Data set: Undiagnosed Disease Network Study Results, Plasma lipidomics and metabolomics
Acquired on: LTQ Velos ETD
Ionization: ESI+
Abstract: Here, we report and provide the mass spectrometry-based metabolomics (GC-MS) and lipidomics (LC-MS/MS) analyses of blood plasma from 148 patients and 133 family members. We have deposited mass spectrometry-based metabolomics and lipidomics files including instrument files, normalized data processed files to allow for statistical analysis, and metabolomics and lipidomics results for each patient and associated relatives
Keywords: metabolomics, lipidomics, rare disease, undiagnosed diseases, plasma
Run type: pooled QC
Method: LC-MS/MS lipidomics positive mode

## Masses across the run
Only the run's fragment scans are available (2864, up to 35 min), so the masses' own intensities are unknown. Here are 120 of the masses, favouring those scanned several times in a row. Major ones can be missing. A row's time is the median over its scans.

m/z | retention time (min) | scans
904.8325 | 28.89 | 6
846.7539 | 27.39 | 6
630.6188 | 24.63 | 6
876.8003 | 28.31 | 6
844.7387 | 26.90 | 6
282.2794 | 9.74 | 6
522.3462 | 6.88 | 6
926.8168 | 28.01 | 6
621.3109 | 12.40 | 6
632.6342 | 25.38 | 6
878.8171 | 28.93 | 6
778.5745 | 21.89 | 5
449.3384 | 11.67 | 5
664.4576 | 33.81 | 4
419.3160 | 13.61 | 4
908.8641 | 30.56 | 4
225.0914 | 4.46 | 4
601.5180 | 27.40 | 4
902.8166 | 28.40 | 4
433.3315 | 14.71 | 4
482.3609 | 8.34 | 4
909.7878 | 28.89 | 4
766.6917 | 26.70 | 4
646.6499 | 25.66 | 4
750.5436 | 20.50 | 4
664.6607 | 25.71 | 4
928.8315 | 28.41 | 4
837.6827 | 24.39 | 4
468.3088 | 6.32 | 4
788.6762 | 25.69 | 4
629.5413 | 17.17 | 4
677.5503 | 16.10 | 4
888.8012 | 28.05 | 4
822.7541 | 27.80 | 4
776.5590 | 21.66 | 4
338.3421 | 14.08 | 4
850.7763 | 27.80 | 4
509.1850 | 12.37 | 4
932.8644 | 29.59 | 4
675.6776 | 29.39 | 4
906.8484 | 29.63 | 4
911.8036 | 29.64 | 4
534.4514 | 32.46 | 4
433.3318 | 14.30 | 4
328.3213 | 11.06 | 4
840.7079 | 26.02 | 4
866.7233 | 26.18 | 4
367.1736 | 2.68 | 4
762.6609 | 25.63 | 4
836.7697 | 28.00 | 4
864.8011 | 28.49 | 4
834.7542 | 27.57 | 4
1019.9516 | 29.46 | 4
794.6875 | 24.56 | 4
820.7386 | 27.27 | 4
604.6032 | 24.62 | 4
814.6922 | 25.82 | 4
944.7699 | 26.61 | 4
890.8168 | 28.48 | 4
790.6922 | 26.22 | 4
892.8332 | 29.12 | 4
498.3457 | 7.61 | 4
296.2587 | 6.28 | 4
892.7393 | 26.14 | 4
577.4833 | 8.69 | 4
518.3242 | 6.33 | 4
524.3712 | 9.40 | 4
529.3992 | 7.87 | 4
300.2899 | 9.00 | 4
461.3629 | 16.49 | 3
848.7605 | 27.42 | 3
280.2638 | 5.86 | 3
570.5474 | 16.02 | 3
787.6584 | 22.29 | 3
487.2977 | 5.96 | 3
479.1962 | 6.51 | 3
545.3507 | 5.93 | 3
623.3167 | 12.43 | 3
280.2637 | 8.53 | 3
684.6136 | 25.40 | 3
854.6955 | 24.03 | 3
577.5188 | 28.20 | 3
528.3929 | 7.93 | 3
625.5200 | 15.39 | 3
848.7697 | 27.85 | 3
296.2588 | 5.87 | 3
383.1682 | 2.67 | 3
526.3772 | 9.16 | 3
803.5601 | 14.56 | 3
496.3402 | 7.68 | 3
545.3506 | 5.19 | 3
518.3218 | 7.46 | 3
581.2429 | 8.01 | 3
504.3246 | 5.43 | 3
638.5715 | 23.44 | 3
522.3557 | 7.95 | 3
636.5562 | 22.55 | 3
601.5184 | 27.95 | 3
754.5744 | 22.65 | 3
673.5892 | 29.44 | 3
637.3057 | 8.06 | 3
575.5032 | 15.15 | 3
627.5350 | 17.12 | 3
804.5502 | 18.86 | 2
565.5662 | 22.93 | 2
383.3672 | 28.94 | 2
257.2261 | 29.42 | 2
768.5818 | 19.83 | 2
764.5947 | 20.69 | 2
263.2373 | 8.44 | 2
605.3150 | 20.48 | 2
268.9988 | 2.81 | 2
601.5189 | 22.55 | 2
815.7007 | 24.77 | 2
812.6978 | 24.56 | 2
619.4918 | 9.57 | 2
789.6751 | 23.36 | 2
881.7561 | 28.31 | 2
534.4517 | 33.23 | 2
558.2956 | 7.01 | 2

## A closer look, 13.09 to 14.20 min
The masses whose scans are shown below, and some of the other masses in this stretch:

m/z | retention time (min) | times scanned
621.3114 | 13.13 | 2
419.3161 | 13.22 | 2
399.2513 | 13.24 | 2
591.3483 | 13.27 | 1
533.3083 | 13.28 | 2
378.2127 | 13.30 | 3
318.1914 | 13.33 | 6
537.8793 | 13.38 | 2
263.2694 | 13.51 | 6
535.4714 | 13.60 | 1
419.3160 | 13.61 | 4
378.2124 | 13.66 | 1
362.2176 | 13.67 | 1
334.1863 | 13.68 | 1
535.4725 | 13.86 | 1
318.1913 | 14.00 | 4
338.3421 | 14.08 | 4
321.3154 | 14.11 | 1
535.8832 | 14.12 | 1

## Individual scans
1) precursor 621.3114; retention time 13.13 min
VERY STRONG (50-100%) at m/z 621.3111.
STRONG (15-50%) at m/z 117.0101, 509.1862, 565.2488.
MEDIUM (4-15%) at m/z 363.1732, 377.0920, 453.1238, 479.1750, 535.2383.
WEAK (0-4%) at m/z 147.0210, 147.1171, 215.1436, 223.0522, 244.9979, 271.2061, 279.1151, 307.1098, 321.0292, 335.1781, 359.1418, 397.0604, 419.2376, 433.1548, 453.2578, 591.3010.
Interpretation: C33H51O7P2+; most likely C33H50O7P2 as [M+H]+. No structure assigned. A better scan would help confirm this. Confidence 0.88.
Structure candidates for C33H50O7P2 [M+H]+, most likely first: CC(C)(C)c1ccc(OP2OCC3(CO2)COP(=O)(Oc2ccc(C(C)(C)C)cc2C(C)(C)C)OC3)c(C(C)(C)C)c1 (29%); CC(C)(C)c1ccc(OP2(=O)OCC3(CO2)COP(=O)(c2ccc(C(C)(C)C)cc2C(C)(C)C)OC3)c(C(C)(C)C)c1 (in silico) (3%); none of these (68%)
Peaks: 147.0210 C5H8O3P+; 147.1171 C11H15+; 215.1436 C15H19O+; 223.0522 C11H12O3P+; 271.2061 C19H27O+; 279.1151 C15H20O3P+; 307.1098 C16H20O4P+; 321.0292 C11H15O7P2+; 335.1781 C19H28O3P+; 359.1418 C20H24O4P+; 363.1732 C20H28O4P+; 377.0920 C15H23O7P2+; 397.0604 C17H19O7P2+; 433.1548 C19H31O7P2+; 453.1238 C21H27O7P2+; 479.1750 C24H33O6P2+; 509.1862 C25H35O7P2+; 535.2383 C28H41O6P2+; 565.2488 C29H43O7P2+; 591.3010 C32H49O6P2+; 621.3111 C33H51O7P2+ precursor

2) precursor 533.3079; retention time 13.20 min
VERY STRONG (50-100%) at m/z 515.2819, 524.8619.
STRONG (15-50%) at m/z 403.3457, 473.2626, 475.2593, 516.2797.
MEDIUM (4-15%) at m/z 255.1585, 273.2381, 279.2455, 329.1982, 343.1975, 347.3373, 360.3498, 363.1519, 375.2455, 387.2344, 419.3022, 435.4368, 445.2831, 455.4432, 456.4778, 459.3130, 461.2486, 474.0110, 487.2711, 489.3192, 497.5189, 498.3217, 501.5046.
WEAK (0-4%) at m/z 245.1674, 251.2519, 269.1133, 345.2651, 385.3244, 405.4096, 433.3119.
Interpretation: Ion formula probably C28H46NaO8+. A better scan would help confirm this.

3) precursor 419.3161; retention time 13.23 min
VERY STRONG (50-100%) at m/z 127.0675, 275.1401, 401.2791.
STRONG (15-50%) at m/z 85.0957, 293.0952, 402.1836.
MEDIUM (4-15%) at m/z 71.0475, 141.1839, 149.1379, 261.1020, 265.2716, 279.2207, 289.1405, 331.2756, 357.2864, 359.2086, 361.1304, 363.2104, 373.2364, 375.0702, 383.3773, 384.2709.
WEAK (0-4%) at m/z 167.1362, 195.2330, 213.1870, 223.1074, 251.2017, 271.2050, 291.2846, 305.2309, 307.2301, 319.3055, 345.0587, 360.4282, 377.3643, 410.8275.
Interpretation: Ion formula C26H43O4+; adduct and structure open. A better scan would help confirm this. Much of the strong signal is not assigned to this ion.

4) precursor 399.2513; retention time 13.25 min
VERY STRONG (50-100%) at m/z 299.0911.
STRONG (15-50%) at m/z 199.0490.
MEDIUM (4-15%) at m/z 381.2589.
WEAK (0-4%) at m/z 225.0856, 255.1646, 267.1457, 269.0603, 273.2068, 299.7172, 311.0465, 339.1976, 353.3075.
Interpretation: Ion formula C18H40O7P+; adduct and structure open. A better scan would help confirm this. Much of the strong signal is not assigned to this ion.

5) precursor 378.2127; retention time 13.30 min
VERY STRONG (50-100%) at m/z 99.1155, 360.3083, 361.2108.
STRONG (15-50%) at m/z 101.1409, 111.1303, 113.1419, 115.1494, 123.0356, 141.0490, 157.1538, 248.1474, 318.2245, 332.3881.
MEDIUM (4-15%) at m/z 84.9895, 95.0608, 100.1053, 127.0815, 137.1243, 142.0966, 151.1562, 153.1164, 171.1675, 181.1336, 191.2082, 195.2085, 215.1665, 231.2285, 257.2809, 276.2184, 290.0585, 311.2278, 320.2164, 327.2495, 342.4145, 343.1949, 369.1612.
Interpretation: Ion formula probably C17H32NO8+. A better scan would help confirm this.

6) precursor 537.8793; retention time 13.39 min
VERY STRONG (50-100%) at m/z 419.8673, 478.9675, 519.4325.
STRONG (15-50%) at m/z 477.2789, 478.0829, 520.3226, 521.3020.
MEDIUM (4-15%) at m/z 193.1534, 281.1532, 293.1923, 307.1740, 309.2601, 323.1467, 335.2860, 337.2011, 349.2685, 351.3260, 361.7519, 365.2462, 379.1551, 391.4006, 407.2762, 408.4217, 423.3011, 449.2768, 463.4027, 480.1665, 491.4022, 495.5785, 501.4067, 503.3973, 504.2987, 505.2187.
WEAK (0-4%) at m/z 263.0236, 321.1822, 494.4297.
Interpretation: Likely inorganic or metal-containing ion. A better scan would help confirm this. Confidence 0.78.

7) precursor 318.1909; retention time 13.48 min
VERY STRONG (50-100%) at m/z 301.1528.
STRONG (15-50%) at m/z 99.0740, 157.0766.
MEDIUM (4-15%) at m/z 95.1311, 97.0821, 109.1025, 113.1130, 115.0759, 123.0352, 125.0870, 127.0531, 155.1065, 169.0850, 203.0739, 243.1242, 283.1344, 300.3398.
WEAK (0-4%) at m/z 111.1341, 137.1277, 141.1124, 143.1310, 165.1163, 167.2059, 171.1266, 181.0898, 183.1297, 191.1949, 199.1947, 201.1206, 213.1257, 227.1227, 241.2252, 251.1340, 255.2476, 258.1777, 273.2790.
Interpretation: Ion formula C15H28NO6+; adduct and structure open. A better scan would help confirm this.

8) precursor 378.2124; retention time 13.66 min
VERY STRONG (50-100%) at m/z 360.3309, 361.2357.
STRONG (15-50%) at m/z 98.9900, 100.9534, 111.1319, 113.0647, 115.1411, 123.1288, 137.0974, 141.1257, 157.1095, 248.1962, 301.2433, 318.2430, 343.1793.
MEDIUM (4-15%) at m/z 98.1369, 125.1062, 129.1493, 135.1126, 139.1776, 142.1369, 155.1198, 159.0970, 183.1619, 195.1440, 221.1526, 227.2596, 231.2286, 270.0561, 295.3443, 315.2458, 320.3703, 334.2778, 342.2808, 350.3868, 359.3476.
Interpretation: Ion formula probably C17H32NO8+. A better scan would help confirm this.

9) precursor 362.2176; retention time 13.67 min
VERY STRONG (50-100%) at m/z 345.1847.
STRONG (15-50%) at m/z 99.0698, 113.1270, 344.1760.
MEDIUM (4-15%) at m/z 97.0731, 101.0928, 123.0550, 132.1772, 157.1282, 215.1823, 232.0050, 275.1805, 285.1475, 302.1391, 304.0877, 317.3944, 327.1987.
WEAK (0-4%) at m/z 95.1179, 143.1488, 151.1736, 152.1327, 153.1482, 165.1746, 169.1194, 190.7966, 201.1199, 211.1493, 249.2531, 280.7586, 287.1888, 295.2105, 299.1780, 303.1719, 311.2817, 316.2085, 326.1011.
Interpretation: Ion formula C17H32NO7+; adduct and structure open. A better scan would help confirm this. Much of the strong signal is not assigned to this ion.

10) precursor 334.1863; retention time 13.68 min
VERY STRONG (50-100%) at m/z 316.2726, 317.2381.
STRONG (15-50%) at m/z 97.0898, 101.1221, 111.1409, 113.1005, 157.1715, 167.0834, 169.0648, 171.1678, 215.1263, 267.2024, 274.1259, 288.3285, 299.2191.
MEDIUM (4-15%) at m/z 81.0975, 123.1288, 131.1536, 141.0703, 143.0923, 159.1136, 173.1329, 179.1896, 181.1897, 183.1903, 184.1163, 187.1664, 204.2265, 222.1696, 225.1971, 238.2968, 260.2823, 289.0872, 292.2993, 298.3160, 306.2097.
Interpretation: Ion formula C15H28NO7+; adduct and structure open. A better scan would help confirm this.

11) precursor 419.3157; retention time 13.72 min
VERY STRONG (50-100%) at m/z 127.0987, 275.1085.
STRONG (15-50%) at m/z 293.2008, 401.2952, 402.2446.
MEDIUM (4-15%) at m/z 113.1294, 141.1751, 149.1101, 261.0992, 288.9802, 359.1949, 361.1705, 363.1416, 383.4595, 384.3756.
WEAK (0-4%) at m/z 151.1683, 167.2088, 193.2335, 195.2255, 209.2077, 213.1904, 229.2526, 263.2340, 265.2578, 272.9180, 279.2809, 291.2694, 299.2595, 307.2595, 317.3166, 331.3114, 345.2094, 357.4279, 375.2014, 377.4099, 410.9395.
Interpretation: Ion formula probably C26H43O4+. A better scan would help confirm this. Much of the strong signal is not assigned to this ion.

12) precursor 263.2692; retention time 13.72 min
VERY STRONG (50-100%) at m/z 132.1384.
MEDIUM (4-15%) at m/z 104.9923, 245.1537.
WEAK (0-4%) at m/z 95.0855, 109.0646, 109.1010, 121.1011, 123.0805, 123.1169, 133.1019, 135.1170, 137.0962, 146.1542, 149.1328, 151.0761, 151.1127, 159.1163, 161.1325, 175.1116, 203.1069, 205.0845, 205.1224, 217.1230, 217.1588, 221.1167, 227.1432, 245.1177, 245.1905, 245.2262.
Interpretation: Ion formula probably C14H35N2O2+. Confidence 0.74.
Peaks: 132.1384 C7H18NO+

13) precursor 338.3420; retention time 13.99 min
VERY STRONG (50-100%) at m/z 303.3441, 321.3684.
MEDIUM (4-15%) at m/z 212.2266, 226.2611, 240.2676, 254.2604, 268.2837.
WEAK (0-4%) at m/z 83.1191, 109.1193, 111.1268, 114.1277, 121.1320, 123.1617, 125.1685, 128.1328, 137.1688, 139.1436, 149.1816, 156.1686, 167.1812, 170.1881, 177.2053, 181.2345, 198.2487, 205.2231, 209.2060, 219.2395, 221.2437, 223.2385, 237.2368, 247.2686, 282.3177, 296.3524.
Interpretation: Ion formula probably C22H44NO+. A better scan would help confirm this. Much of the strong signal is not assigned to this ion.

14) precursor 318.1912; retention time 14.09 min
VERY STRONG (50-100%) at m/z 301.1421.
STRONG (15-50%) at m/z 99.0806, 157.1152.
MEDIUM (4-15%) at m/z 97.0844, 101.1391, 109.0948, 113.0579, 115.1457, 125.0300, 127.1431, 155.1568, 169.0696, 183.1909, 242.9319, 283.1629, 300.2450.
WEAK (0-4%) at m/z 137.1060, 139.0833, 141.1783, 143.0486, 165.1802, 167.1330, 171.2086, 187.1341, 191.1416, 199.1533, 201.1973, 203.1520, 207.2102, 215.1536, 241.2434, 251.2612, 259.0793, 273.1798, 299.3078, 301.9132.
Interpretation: Ion formula C15H28NO6+; adduct and structure open. A better scan would help confirm this. Much of the strong signal is not assigned to this ion.

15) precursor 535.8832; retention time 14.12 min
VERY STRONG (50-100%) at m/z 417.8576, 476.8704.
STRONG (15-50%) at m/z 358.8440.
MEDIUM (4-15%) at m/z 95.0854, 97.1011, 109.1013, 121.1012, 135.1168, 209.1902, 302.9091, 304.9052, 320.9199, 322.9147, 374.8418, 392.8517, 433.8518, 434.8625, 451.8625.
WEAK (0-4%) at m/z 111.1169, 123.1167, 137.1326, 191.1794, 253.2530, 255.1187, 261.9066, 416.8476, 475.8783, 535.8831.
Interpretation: Likely inorganic or metal-containing ion. Confidence 0.80.

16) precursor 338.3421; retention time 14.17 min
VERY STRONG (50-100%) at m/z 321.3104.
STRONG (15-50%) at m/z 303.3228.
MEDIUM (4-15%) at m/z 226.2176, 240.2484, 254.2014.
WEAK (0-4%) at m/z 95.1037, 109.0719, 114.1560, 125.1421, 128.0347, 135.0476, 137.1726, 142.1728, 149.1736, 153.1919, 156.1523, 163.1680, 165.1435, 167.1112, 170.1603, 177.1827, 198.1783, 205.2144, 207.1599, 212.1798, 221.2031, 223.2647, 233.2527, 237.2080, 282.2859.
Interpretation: Ion formula probably C22H44NO+. A better scan would help confirm this. Much of the strong signal is not assigned to this ion.

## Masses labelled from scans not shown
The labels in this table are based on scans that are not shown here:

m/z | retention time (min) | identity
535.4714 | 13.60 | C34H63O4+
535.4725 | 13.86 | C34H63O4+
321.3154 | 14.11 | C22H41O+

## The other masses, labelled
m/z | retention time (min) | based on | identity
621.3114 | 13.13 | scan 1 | probably C33H50O7P2 [M+H]+
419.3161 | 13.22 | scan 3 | probably C26H43O4+ (the spectrum may be mixed)
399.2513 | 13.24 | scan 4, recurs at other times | probably C18H40O7P+ (the spectrum may be mixed) (perhaps background, or a peak's tail)
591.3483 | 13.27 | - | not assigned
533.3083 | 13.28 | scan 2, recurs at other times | tentatively C28H46NaO8+ (perhaps background, or a peak's tail)
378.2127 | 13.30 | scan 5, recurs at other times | tentatively C17H32NO8+ (perhaps background, or a peak's tail)
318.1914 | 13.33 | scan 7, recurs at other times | probably C15H28NO6+ (perhaps background, or a peak's tail)
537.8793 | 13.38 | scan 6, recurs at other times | probably an inorganic or metal-containing ion (perhaps background, or a peak's tail)
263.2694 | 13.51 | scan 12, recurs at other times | tentatively C14H35N2O2+ (perhaps background, or a peak's tail)
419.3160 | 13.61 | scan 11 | tentatively C26H43O4+ (the spectrum may be mixed)
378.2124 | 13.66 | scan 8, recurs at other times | tentatively C17H32NO8+ (perhaps background, or a peak's tail)
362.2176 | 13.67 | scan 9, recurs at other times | probably C17H32NO7+ (the spectrum may be mixed) (perhaps background, or a peak's tail)
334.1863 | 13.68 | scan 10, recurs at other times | probably C15H28NO7+ (perhaps background, or a peak's tail)
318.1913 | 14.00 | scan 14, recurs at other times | probably C15H28NO6+ (the spectrum may be mixed) (perhaps background, or a peak's tail)
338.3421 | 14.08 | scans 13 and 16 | tentatively C22H44NO+ (the spectrum may be mixed)
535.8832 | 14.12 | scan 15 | probably an inorganic or metal-containing ion